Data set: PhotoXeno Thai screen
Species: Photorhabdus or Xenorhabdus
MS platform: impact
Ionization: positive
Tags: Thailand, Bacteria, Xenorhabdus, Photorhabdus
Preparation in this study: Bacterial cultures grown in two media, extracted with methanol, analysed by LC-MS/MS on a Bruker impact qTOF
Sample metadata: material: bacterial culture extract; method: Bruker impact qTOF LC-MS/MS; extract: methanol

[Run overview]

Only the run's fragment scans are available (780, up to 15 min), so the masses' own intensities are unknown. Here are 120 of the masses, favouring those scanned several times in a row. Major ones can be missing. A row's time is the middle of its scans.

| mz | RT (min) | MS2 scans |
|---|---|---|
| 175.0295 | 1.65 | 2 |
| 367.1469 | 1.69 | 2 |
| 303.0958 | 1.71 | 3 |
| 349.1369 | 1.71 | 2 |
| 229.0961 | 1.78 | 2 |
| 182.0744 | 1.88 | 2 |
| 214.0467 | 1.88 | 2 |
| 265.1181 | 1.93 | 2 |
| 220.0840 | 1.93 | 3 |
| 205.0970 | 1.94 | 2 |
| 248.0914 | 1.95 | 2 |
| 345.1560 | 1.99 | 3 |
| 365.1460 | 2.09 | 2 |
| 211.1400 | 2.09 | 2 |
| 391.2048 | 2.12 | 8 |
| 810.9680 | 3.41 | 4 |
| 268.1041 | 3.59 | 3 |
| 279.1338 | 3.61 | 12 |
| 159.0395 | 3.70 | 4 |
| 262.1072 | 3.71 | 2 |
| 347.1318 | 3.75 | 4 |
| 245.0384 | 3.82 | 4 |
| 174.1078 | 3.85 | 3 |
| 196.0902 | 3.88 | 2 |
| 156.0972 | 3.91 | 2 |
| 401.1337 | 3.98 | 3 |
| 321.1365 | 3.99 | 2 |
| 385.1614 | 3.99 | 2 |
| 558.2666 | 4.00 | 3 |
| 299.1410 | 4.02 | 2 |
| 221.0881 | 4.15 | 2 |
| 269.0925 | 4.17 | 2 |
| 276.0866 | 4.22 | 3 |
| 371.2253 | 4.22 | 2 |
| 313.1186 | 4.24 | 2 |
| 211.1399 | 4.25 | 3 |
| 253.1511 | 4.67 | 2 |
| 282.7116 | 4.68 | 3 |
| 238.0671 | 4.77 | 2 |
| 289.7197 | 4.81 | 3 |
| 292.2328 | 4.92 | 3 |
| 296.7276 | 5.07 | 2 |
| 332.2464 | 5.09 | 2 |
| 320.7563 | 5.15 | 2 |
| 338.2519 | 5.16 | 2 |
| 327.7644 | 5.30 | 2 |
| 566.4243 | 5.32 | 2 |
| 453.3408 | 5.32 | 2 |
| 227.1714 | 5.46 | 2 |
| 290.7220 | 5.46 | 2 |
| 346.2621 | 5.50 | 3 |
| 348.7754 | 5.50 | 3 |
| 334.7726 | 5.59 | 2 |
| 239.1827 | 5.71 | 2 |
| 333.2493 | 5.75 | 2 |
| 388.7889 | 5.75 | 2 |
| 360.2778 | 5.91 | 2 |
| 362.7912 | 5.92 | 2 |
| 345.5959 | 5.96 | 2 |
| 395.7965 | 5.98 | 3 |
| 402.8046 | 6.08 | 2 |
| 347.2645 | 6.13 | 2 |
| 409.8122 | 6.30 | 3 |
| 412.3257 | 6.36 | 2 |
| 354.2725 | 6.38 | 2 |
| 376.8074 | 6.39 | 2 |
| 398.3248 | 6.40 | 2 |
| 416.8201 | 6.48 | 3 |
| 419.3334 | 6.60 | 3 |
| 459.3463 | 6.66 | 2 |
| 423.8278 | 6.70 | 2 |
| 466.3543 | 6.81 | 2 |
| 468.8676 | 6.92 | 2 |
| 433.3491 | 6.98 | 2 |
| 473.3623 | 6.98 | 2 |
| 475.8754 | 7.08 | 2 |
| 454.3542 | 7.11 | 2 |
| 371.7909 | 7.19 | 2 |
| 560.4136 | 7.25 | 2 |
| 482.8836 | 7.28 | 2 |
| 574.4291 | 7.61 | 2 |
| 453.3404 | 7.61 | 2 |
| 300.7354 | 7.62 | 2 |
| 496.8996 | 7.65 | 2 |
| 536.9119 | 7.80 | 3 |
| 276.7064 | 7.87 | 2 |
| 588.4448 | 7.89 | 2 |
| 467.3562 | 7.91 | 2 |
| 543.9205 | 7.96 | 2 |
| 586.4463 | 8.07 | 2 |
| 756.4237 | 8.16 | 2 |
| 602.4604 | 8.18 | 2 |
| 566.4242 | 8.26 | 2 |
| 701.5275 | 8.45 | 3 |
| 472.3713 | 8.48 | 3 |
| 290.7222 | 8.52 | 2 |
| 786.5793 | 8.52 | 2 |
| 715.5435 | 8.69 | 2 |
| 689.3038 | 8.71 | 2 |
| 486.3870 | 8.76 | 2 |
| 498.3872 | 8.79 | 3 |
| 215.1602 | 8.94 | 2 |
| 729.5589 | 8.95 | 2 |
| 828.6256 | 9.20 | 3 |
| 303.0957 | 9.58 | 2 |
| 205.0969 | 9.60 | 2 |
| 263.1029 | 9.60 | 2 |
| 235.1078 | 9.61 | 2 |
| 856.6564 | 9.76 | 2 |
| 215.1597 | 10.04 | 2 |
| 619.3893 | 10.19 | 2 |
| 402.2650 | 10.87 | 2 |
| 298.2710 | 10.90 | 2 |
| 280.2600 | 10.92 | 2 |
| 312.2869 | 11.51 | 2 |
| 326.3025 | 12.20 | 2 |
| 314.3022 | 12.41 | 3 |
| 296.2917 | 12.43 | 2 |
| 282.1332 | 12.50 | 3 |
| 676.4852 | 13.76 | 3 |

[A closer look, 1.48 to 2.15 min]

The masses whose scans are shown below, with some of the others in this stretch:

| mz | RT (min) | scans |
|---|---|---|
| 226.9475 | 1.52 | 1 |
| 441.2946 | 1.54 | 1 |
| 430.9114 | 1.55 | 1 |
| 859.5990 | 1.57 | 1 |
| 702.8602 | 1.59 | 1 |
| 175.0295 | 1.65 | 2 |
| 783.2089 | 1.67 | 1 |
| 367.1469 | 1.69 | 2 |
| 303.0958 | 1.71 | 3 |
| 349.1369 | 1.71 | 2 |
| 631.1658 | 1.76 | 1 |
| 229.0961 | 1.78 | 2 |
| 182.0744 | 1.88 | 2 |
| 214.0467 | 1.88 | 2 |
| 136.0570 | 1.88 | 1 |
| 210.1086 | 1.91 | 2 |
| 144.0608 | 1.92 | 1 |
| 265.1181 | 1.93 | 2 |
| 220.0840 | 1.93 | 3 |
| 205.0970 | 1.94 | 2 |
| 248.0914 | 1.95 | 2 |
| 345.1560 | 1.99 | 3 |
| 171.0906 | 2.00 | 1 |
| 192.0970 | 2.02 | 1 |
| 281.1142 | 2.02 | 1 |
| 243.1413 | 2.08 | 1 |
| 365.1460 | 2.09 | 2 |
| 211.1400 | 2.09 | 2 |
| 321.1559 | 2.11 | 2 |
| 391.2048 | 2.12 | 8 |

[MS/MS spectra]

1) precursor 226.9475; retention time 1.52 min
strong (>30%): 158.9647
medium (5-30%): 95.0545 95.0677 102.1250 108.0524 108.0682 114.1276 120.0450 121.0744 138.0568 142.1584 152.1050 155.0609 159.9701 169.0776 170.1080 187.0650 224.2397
No formula scored well. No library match.

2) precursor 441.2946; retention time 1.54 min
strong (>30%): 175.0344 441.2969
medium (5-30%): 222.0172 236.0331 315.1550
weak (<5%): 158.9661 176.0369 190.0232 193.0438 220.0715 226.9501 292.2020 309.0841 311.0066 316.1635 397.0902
Tentatively Diisononyl phthalate, CC(C)CCCCCCOC(=O)c1ccccc1C(=O)OCCCCCCC(C)C or a related isomer (C26H42O4, [M+Na]+). Estimated probability 0.50. Class: Benzene and substituted derivatives.
Fragment ions:
  441.2969 precursor
  315.1550 C17H24NaO4+
  175.0344 C8H8NaO3+

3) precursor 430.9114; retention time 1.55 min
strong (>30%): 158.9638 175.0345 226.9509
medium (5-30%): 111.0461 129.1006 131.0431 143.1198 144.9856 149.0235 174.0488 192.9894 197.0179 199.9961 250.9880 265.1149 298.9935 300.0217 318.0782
Reads as salt cluster ion. This scan alone may not settle the call. Estimated probability 0.78.

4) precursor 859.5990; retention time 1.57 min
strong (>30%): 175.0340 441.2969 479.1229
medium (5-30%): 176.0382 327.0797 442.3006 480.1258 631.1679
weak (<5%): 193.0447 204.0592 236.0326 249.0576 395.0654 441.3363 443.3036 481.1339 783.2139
Elutes with scan 2, and together they fit one molecule, C26H42O4, as [M+Na]+ there and [2M+Na]+ here. That would make the ion C52H84NaO8+.
Candidates for C26H42O4 [2M+Na]+, with the chance of each:
  Diisononyl phthalate, CC(C)CCCCCCOC(=O)c1ccccc1C(=O)OCCCCCCC(C)C 29%
  Dinonyl phthalate, CCCCCCCCCOC(=O)c1ccccc1C(=O)OCCCCCCCCC 5%
  bis(2-ethylheptyl) benzene-1,2-dicarboxylate, CCCCCC(CC)COC(=O)c1ccccc1C(=O)OCC(CC)CCCCC 4%
  bis(2,6-dimethylheptyl) benzene-1,2-dicarboxylate, CC(C)CCCC(C)COC(=O)c1ccccc1C(=O)OCC(C)CCCC(C)C 4%
  Di(2,6-dimethyl-4-heptyl) phthalate, CC(C)CC(CC(C)C)OC(=O)c1ccccc1C(=O)OC(CC(C)C)CC(C)C 3%
  other 55%
Fragment ions:
  175.0340 C8H8NaO3+

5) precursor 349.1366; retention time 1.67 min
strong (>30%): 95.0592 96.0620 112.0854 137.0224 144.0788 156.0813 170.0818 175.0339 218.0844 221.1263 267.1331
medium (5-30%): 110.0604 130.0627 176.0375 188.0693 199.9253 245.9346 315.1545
Tentatively 1-beta-D-Glucopyranosyl-L-tryptophan, NC(Cc1cn(C2OC(CO)C(O)C(O)C2O)c2ccccc12)C(=O)O or a related isomer (C17H22N2O7, [M+H-H2O]+). Another ion of the same compound would help confirm this. Estimated probability 0.55.
Fragment ions:
  267.1331 C13H19N2O4+ loss of C4H2O2
  221.1263 C12H17N2O2+
  188.0693 C11H10NO2+
  175.0339 C5H7N2O5+
  170.0818 C8H12NO3+
  156.0813 C11H10N+
  144.0788 C10H10N+
  137.0224 C7H5O3+
  130.0627 C9H8N+
  110.0604 C6H8NO+
  95.0592 C5H7N2+

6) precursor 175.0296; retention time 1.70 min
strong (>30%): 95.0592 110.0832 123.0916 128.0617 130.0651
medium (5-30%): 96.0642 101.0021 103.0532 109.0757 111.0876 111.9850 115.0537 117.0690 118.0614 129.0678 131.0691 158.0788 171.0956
No formula scored well. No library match.

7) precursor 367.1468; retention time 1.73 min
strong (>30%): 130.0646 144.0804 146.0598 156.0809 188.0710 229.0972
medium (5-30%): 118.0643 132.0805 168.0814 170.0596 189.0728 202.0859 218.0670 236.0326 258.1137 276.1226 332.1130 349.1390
C17H22N2O7, [M+H]+: 1-beta-D-Glucopyranosyl-L-tryptophan or an isomer (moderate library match). C1(CO)OC(n2cc(CC(N)C(=O)O)c3ccccc32)C(O)C(O)C1O. Class: Nucleosides, nucleotides, and analogues / Nucleoside and nucleotide analogues.
Fragment ions:
  332.1130 C17H18NO6+ loss of H2O + NH3
  276.1226 C15H18NO4+ loss of C2H5NO3
  258.1137 C15H16NO3+
  229.0972 C13H13N2O2+
  202.0859 C12H12NO2+
  188.0710 C11H10NO2+
  170.0596 C11H8NO+
  168.0814 C12H10N+
  156.0809 C11H10N+
  146.0598 C9H8NO+
  144.0804 C10H10N+
  132.0805 C9H10N+
  130.0646 C9H8N+
  118.0643 C8H8N+

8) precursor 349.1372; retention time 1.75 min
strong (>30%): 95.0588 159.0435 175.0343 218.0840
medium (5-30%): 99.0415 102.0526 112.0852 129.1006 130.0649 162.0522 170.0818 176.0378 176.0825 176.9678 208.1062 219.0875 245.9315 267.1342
Tentatively 1-beta-D-Glucopyranosyl-L-tryptophan, NC(Cc1cn(C2OC(CO)C(O)C(O)C2O)c2ccccc12)C(=O)O or a related isomer (C17H22N2O7, [M+H-H2O]+). Another ion of the same compound would help confirm this. Estimated probability 0.56.
Fragment ions:
  267.1342 C13H19N2O4+ loss of C4H2O2
  175.0343 C5H7N2O5+
  170.0818 C8H12NO3+
  162.0522 C9H8NO2+
  159.0435 C10H7O2+
  130.0649 C9H8N+
  129.1006 C6H13N2O+
  102.0526 C4H8NO2+
  95.0588 C5H7N2+

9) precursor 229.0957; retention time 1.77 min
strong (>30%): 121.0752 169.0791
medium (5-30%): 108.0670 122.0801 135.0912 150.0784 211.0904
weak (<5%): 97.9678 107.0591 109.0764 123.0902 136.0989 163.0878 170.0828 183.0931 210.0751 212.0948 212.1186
Tentative composition C13H13N2O2+. Estimated probability 0.63.
Fragment ions:
  121.0752 C7H9N2+
  107.0591 C6H7N2+

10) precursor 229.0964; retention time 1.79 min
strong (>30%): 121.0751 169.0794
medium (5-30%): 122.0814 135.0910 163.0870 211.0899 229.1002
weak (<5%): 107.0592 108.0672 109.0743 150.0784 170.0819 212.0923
Tentative composition C13H13N2O2+. Estimated probability 0.63.
Fragment ions:
  163.0870 C9H11N2O+ loss of C4H2O
  121.0751 C7H9N2+

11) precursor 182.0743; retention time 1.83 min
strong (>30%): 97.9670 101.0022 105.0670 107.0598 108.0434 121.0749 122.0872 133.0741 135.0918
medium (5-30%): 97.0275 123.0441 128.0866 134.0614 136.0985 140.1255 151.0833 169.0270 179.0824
No formula scored well. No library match.

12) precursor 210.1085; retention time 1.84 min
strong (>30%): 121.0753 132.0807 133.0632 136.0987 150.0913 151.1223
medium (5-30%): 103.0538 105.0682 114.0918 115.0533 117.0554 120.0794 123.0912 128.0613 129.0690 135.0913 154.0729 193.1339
Tentative composition C11H16NO3+. This scan alone may not settle the call. Estimated probability 0.65.
Fragment ions:
  150.0913 C9H12NO+ loss of C2H4O2
  133.0632 C9H9O+ loss of C2H7NO2
  132.0807 C9H10N+ loss of C2H6O3
  129.0690 C10H9+
  120.0794 C8H10N+ loss of C3H6O3
  117.0554 C5H9O3+ loss of C6H7N
  115.0533 C9H7+
  114.0918 C6H12NO+ loss of C5H4O2
  105.0682 C8H9+
  103.0538 C8H7+

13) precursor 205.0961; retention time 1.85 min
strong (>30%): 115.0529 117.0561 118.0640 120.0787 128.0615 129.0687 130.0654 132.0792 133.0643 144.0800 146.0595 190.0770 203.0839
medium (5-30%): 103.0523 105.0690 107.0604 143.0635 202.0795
Likely Tryptophan, NC(Cc1c[nH]c2ccccc12)C(=O)O (C11H12N2O2, [M+H]+). Estimated probability 0.74.
Candidates for C11H12N2O2 [M+H]+, with the chance of each:
  Tryptophan, NC(Cc1c[nH]c2ccccc12)C(=O)O 74%
  other 26%
Fragment ions:
  146.0595 C9H8NO+ loss of C2H5NO
  144.0800 C10H10N+ loss of CH3NO2
  133.0643 C9H9O+ loss of C2H4N2O
  132.0792 C9H10N+ (*Cc1c[nH]c2ccccc12)
  130.0654 C9H8N+ indolylmethyl (quinolinium)
  129.0687 C10H9+ loss of CH4N2O2
  120.0787 C8H10N+ loss of C3H3NO2
  118.0640 C8H8N+ (*c1c[nH]c2ccccc12)
  115.0529 C9H7+ loss of C2H6N2O2
  107.0604 C6H7N2+ loss of C5H6O2
  105.0690 C8H9+
  103.0523 C8H7+

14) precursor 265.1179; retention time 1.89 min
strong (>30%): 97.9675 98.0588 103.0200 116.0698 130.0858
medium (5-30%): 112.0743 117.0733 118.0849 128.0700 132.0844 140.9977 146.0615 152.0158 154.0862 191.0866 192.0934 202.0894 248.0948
Low-mass fragments fit 118.0849 C5H12NO2+, 116.0698 C5H10NO2+. Candidate ion formulas, none certain: C10H21N2O4S+ 0.49. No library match.

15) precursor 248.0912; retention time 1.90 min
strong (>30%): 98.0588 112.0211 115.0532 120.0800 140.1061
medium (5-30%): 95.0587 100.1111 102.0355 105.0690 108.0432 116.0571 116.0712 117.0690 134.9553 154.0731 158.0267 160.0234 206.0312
Neutral losses: C6H10O4 to 102.0355. Low-mass fragments fit 116.0712 C5H10NO2+, 100.1111 C6H14N+. No formula scored well. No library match.

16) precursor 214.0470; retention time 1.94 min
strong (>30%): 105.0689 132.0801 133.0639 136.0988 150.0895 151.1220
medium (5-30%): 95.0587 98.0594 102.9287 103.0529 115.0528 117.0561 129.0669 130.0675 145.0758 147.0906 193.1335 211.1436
Ion formula C10H9NNaO3+; adduct and structure open. Another ion of the same compound would help confirm this. Some main peaks are unassigned, so the spectrum may be mixed.

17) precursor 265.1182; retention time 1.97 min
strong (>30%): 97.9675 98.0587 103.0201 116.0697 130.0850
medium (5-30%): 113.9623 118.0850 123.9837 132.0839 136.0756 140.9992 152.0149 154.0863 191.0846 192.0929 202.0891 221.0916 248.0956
C10H21N2O4S+; most likely C10H20N2O4S as [M+H]+. No structure assigned. This scan alone may not settle the call. Estimated probability 0.76.
Fragment ions:
  248.0956 C10H18NO4S+ loss of NH3
  221.0916 C8H17N2O3S+ loss of C2H4O
  202.0891 C9H16NO2S+ loss of CH5NO2
  191.0846 C7H15N2O2S+ loss of C3H6O2
  154.0863 C8H12NO2+
  152.0149 C7H6NOS+
  140.9992 C6H5O2S+
  136.0756 C8H10NO+
  132.0839 C6H14NS+
  130.0850 C6H12NO2+
  118.0850 C5H12NO2+
  116.0697 C5H10NO2+
  113.9623 C3NO2S+
  103.0201 C4H7OS+
  98.0587 C5H8NO+
  97.9675 C3NOS+

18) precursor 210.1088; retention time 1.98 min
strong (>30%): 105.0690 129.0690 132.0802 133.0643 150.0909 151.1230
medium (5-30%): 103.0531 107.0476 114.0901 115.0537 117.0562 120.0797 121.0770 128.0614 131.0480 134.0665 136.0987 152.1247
Tentative composition C11H16NO3+. This scan alone may not settle the call. Estimated probability 0.64.
Fragment ions:
  150.0909 C9H12NO+ loss of C2H4O2
  133.0643 C9H9O+ loss of C2H7NO2
  132.0802 C9H10N+ loss of C2H6O3
  131.0480 C9H7O+
  129.0690 C10H9+
  120.0797 C8H10N+ loss of C3H6O3
  115.0537 C9H7+
  114.0901 C6H12NO+ loss of C5H4O2
  107.0476 C7H7O+
  105.0690 C8H9+
  103.0531 C8H7+

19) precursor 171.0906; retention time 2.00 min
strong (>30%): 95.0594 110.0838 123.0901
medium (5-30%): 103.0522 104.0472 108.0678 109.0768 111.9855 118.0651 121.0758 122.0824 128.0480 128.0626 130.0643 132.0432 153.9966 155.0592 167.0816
Candidate ion formulas, none certain: C11H11N2+ 0.78. The first would be C11H10N2 as [M+H]+. Under C11H11N2+: assigned ions: 155.0592 C10H7N2+, 130.0643 C9H8N+, 128.0480 C9H6N+, 121.0758 C7H9N2+, 118.0651 C8H8N+, 104.0472 C7H6N+, 103.0522 C8H7+, 95.0594 C5H7N2+. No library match.

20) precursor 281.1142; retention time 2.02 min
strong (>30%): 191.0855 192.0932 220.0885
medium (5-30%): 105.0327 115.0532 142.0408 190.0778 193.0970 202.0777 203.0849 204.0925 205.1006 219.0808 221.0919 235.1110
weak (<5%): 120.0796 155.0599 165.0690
Tentative composition C13H17N2O5+. This scan alone may not settle the call. Some main peaks are unassigned, so the spectrum may be mixed.

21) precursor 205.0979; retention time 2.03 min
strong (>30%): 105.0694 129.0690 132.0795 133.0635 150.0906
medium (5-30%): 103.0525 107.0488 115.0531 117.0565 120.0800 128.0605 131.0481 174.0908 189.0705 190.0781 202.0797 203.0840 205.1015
C11H13N2O2+; most likely C11H12N2O2 as [M+H]+. No structure assigned. Estimated probability 0.76.
Fragment ions:
  150.0906 C9H12NO+ loss of C2HNO
  133.0635 C9H9O+ loss of C2H4N2O
  132.0795 C9H10N+ loss of C2H3NO2
  131.0481 C9H7O+ loss of C2H6N2O
  129.0690 C10H9+ loss of CH4N2O2
  120.0800 C8H10N+ loss of C3H3NO2
  115.0531 C9H7+ loss of C2H6N2O2
  107.0488 C7H7O+ loss of C4H6N2O
  105.0694 C8H9+
  103.0525 C8H7+

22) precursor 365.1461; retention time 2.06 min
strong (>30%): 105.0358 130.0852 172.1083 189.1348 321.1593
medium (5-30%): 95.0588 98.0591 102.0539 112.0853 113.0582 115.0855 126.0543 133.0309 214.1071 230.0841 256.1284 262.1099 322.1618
Neutral losses: CO2 to 321.1593. Low-mass fragments fit 115.0855 C5H11N2O+, 102.0539 C4H8NO2+. No formula scored well. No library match.

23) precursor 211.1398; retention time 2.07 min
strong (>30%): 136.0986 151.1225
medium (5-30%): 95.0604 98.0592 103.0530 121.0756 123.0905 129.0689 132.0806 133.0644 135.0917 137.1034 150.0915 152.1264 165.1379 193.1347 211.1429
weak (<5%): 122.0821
C11H19N2O2+; most likely C11H18N2O2 as [M+H]+. No structure assigned. Estimated probability 0.72.
Fragment ions:
  211.1429 precursor
  193.1347 C11H17N2O+ loss of H2O
  165.1379 C10H17N2+ loss of CH2O2
  151.1225 C9H15N2+ loss of C2H4O2
  150.0915 C9H12NO+ loss of C2H7NO
  135.0917 C8H11N2+ loss of C3H8O2
  133.0644 C9H9O+
  132.0806 C9H10N+
  129.0689 C10H9+
  123.0905 C7H11N2+ loss of C4H8O2
  121.0756 C7H9N2+ loss of C4H10O2
  103.0530 C8H7+
  98.0592 C5H8NO+
  95.0604 C5H7N2+

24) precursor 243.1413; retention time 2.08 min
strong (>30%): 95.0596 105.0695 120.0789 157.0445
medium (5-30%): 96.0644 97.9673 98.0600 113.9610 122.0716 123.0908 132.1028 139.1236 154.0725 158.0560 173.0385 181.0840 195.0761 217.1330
Low-mass fragments fit 132.1028 C6H14NO2+. No formula scored well. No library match.

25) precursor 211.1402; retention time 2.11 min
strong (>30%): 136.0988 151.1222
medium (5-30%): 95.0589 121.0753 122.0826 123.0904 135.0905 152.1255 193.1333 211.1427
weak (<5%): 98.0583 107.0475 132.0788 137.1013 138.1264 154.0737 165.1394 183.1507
C11H19N2O2+; most likely C11H18N2O2 as [M+H]+. No structure assigned. Estimated probability 0.73.
Fragment ions:
  211.1427 precursor
  193.1333 C11H17N2O+ loss of H2O
  151.1222 C9H15N2+ loss of C2H4O2
  135.0905 C8H11N2+ loss of C3H8O2
  123.0904 C7H11N2+ loss of C4H8O2
  121.0753 C7H9N2+ loss of C4H10O2
  95.0589 C5H7N2+

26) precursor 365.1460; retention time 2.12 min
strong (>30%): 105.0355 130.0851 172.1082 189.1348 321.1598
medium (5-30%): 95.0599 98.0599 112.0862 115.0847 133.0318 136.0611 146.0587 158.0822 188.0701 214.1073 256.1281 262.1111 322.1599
Low-mass fragments fit 115.0847 C5H11N2O+. No formula scored well. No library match.

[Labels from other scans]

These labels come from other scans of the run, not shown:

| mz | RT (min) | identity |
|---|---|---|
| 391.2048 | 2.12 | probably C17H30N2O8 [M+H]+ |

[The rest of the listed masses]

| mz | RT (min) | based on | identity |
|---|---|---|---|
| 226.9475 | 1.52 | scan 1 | unknown |
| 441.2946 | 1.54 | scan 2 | tentatively Diisononyl phthalate or an isomer, C26H42O4 [M+Na]+, usually a lab contaminant |
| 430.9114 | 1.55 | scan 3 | probably a salt cluster ion |
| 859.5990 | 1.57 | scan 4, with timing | probably [2M+Na]+ of the molecule that gives 441.2946 (tentatively Diisononyl phthalate or an isomer), usually a lab contaminant |
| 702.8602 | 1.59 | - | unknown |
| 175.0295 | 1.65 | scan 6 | unknown |
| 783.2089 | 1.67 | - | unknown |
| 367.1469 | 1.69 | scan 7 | tentatively 1-beta-D-Glucopyranosyl-L-tryptophan or an isomer, C17H22N2O7 [M+H]+ |
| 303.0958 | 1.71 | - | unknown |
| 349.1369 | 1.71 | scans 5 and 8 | tentatively 1-beta-D-Glucopyranosyl-L-tryptophan or an isomer, C17H22N2O7 [M+H-H2O]+ |
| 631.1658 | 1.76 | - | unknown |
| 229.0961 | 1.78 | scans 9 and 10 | tentatively C13H13N2O2+ |
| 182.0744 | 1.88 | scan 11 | unknown |
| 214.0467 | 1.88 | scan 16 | probably C10H9NNaO3+ (the spectrum may be mixed) |
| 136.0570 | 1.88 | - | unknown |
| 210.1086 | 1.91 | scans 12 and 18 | tentatively C11H16NO3+ |
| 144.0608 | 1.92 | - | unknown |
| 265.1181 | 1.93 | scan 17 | probably C10H20N2O4S [M+H]+ |
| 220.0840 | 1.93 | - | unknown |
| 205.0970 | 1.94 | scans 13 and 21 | likely Tryptophan, C11H12N2O2 [M+H]+ |
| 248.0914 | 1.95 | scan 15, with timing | probably [M+H-NH3]+ of the molecule that gives 265.1181 (C10H20N2O4S) |
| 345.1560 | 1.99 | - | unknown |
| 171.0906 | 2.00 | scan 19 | unknown |
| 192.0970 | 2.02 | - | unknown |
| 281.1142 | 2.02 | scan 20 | tentatively C13H17N2O5+ (the spectrum may be mixed) |
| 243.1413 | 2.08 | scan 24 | unknown |
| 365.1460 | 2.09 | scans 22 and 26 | unknown |
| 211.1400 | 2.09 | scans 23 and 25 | probably C11H18N2O2 [M+H]+ |
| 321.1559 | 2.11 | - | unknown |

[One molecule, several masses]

- At 1.54 min, 2 masses probably come from one molecule, tentatively Diisononyl phthalate or an isomer (C26H42O4), usually a lab contaminant: 441.2946 [M+Na]+ and 859.5990 [2M+Na]+.
- At 1.93 min, 2 masses probably come from one molecule, C10H20N2O4S: 265.1181 [M+H]+ and 248.0914 [M+H-NH3]+.